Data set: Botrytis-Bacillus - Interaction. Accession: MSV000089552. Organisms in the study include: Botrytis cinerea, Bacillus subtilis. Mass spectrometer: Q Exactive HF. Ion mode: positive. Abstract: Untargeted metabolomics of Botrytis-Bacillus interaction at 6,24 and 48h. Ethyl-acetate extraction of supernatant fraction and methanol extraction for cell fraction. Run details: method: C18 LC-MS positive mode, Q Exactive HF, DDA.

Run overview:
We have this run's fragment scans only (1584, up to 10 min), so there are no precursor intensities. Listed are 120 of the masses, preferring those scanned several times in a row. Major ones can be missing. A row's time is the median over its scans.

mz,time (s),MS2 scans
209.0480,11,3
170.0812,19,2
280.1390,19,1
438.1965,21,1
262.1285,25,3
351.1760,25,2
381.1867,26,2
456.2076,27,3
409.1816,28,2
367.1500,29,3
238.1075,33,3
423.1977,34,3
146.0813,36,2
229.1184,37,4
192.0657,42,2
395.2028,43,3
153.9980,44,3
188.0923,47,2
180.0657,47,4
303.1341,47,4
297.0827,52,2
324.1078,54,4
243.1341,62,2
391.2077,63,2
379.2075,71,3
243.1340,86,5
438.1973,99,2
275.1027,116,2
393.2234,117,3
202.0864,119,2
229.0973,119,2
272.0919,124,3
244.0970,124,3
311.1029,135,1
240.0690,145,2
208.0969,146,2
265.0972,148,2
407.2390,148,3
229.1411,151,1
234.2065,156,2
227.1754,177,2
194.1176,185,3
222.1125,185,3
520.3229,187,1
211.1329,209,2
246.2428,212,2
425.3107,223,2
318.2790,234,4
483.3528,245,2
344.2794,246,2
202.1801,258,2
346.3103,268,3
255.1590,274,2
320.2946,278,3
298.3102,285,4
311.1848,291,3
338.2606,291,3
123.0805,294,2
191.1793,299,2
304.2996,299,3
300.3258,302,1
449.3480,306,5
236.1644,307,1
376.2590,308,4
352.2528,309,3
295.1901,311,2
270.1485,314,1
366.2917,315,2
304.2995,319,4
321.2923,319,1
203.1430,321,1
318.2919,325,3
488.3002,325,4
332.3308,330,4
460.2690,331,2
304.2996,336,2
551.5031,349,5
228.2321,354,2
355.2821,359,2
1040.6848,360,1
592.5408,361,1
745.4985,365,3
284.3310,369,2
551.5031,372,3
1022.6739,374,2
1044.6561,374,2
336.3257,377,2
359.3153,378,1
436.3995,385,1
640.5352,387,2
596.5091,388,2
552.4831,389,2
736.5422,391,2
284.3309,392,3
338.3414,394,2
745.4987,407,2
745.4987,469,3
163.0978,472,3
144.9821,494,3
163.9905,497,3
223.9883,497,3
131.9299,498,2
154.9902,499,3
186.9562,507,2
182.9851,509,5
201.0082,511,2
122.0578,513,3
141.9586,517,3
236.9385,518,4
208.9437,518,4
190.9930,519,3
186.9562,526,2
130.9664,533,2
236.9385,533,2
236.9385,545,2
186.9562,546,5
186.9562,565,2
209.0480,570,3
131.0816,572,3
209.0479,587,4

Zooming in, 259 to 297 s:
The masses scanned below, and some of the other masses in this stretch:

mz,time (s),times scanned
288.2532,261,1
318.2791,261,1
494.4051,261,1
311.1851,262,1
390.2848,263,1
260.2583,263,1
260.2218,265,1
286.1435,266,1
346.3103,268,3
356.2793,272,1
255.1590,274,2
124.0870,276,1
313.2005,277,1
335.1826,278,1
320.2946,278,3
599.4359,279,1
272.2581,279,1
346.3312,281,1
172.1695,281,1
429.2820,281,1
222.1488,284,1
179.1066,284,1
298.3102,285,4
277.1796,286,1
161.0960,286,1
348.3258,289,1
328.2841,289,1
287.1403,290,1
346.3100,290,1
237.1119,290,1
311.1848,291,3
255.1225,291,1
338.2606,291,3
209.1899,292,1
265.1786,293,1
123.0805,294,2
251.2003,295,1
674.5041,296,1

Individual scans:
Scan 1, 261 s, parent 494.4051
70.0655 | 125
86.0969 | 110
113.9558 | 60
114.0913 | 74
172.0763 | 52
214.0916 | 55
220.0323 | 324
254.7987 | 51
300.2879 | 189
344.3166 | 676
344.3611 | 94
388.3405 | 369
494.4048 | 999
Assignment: Ion C26H56NO7+, likely [M+H]+ of C26H55NO7; structure open. A better scan would help confirm this.
Candidates for C26H55NO7 [M+H]+, with the chance of each:
- 18% CCCCCCCCCCCCN(CCOCCOCCO)CCOCCOCCOCCO (in silico)
- 82% other

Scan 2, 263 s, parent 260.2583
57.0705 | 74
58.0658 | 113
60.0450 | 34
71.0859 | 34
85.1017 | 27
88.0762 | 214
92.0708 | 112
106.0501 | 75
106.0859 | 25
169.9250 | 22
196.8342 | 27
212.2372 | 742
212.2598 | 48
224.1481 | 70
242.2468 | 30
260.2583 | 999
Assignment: Peaks explained: 212.2372 C14H30N+, 88.0762 C4H10NO+, 58.0658 C3H8N+. Level 3: related to the [M+H]+ ion of a known compound, CCCCCCCCCCCNC(C)(C)C(=O)O, with +H2 (+2.0157 Da). Likely C15H33NO2, observed as [M+H]+. The formula is firmer than the structure.

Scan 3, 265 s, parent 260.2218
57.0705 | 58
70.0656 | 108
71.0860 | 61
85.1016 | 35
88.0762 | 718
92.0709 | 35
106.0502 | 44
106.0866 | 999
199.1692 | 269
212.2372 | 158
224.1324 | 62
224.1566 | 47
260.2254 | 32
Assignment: Likely N,N-bis(2-hydroxyethyl)decanamide, CCCCCCCCCC(=O)N(CCO)CCO (C14H29NO3, [M+H]+). Class: Fatty Acyls.
Candidates for C14H29NO3 [M+H]+, with the chance of each:
- 75% N,N-bis(2-hydroxyethyl)decanamide, CCCCCCCCCC(=O)N(CCO)CCO
- 25% other

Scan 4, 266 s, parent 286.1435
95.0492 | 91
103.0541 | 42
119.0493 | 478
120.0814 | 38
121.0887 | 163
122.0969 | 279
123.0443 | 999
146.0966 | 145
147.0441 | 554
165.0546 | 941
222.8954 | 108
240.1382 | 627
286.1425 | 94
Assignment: Assigned ions: 240.1382 C16H18NO+, 165.0546 C9H9O3+, 123.0443 C7H7O2+. Ion C17H20NO3+, likely [M+H]+ of C17H19NO3; structure open. Class: Carboxylic acids and derivatives.

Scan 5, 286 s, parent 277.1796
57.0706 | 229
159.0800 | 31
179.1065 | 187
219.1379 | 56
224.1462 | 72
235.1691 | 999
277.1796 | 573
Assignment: Fragment formulas: 235.1691 C15H23O2+, 219.1379 C14H19O2+, 179.1065 C11H15O2+, 57.0706 C4H9+. Composition C17H25O3+; not identified further.

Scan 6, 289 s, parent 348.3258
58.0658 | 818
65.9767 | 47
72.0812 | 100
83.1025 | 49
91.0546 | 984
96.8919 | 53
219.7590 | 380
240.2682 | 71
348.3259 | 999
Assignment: Fragment formulas: 91.0546 C7H7+, 58.0658 C3H8N+. Composition C23H42NO+; not identified further. Class: Benzene and substituted derivatives.

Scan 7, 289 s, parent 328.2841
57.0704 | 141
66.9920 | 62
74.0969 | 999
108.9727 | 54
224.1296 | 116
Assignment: Assigned product ions: 74.0969 C4H12N+, 57.0704 C4H9+. Composition C19H38NO3+; not identified further.

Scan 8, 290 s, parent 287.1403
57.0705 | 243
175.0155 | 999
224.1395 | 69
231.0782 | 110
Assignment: Assigned ions: 231.0782 C10H16O4P+, 175.0155 C6H8O4P+, 57.0705 C4H9+. Ion C14H24O4P+, likely [M+H]+ of C14H23O4P; structure open.

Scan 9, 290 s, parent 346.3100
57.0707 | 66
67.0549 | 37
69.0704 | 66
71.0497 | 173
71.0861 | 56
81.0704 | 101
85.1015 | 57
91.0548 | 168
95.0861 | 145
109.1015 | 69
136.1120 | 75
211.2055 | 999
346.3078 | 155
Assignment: Fragment formulas: 211.2055 C14H27O+, 71.0497 C4H7O+. Ion C23H40NO+, likely [M]+ of C23H40NO; structure open. Class: Benzene and substituted derivatives.
Candidates for C23H40NO [M]+, with the chance of each:
- 17% CCCCCCCCCCC(=O)CCC[N+](C)(C)Cc1ccccc1 (in silico)
- 83% other

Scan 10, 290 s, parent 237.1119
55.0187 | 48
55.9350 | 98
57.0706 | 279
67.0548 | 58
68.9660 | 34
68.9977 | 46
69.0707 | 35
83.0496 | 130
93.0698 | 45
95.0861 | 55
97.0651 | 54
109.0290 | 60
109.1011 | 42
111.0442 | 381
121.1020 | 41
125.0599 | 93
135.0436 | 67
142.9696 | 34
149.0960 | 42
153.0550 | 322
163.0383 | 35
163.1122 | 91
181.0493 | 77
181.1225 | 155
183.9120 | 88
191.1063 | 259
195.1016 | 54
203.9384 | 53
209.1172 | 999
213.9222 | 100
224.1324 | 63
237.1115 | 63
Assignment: Fragments: 209.1172 C12H17O3+, 153.0550 C8H9O3+, 111.0442 C6H7O2+. Composition C13H17O4+; not identified further.
Candidates for C13H16O4 [M+H]+, with the chance of each:
- 11% CC1(C)CC(=O)C2=C(C1)OC1OC(=O)CC21C
- 6% CC1(C)CC(=O)C2=C(C1)OC1(CCC(=O)O1)C2
- 83% other

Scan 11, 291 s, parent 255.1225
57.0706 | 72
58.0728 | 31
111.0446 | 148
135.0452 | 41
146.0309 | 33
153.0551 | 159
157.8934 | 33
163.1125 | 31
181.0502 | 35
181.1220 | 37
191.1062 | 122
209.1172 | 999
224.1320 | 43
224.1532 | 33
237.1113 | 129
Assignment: Assigned product ions: 209.1172 C12H17O3+, 153.0551 C8H9O3+, 111.0446 C6H7O2+. Ion C13H19O5+, likely [M+H]+ of C13H18O5; structure open.
Candidates for C13H18O5 [M+H]+, with the chance of each:
- 26% CC(=O)C(CC(=O)O)C1=C(O)CC(C)(C)CC1=O
- 22% CC1(C)CC(=O)C(=C(O)CCCC(=O)O)C(=O)C1
- 9% CC1(C)CC2(C)CC(=O)C1C(C(=O)O)C2C(=O)O
- 43% other

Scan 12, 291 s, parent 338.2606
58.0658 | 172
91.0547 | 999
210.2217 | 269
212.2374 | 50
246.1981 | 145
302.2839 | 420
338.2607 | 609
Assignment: Peaks explained: 302.2839 C21H36N+, 210.2217 C14H28N+, 91.0547 C7H7+, 58.0658 C3H8N+. Composition C21H37ClN+; not identified further. Class: Benzene and substituted derivatives.

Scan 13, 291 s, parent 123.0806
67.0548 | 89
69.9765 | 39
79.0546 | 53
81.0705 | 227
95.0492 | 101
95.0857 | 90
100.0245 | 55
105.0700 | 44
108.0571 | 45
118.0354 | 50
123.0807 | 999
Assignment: Fragment formulas: 95.0857 C7H11+, 95.0492 C6H7O+, 81.0705 C6H9+. Composition C8H11O+; not identified further.

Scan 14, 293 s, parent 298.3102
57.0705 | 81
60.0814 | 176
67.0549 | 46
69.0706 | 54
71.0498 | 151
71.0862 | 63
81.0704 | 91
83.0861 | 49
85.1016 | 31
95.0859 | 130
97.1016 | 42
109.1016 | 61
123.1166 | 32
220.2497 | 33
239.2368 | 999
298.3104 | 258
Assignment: Peaks explained: 239.2368 C16H31O+, 95.0859 C7H11+, 71.0498 C4H7O+, 60.0814 C3H10N+. Ion C19H40NO+, likely [M]+ of C19H40NO; structure open.
Candidates for C19H40NO [M]+, with the chance of each:
- 15% CCCCCCCCCCCCC(=O)CCC[N+](C)(C)C (in silico)
- 5% trimethyl(5-oxohexadecyl)azanium, CCCCCCCCCCCC(=O)CCCC[N+](C)(C)C
- 80% other

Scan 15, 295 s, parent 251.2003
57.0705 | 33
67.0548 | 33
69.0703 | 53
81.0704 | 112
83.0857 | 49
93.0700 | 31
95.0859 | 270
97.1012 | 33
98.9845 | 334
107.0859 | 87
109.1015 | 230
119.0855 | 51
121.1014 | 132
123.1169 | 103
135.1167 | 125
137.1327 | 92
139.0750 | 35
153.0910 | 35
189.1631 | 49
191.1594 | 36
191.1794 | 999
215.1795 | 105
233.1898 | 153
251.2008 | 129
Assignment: The precursor loses H2O (water) to 233.1898. [M+H]+, C16H26O2, CC1(C)CCCC2(C)C1CCC1(C)OC(=O)CC12, Sclareolide [level 2]. Belongs to Naphthofurans.

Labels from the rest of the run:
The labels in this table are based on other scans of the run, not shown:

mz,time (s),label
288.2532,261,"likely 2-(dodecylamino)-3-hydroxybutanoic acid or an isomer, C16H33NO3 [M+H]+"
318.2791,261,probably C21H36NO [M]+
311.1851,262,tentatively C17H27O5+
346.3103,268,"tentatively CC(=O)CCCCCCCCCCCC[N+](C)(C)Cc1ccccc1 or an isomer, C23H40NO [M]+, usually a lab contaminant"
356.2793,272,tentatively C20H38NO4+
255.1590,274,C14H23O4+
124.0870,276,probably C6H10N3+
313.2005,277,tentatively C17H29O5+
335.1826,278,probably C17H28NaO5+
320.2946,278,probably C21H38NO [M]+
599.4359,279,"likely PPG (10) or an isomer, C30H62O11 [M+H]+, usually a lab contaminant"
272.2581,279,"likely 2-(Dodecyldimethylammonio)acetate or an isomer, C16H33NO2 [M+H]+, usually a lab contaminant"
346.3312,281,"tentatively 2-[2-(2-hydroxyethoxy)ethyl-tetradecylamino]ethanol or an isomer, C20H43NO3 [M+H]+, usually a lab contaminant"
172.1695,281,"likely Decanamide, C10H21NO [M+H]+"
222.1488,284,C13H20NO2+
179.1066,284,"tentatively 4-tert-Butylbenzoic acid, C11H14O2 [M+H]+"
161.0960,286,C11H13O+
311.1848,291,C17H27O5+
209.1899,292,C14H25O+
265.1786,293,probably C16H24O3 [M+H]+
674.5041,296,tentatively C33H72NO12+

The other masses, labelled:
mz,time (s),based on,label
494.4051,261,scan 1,probably C26H55NO7 [M+H]+
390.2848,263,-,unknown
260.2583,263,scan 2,probably C15H33NO2 [M+H]+
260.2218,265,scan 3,"likely N,N-bis(2-hydroxyethyl)decanamide, C14H29NO3 [M+H]+, usually a lab contaminant"
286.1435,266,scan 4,probably C17H19NO3 [M+H]+
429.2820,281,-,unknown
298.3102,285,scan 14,probably C19H40NO [M]+
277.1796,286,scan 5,C17H25O3+
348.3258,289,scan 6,C23H42NO+
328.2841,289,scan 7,C19H38NO3+
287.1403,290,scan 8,probably C14H23O4P [M+H]+
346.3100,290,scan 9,probably C23H40NO [M]+
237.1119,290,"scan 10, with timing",probably [M+H-H2O]+ of the molecule that gives 255.1225 (C13H18O5)
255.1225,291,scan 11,probably C13H18O5 [M+H]+
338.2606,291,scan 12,C21H37ClN+
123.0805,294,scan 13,C8H11O+
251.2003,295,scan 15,"putatively Sclareolide, C16H26O2 [M+H]+"

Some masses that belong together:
- At 291 s, 2 masses probably come from one molecule, C13H18O5: 255.1225 [M+H]+ and 237.1119 [M+H-H2O]+.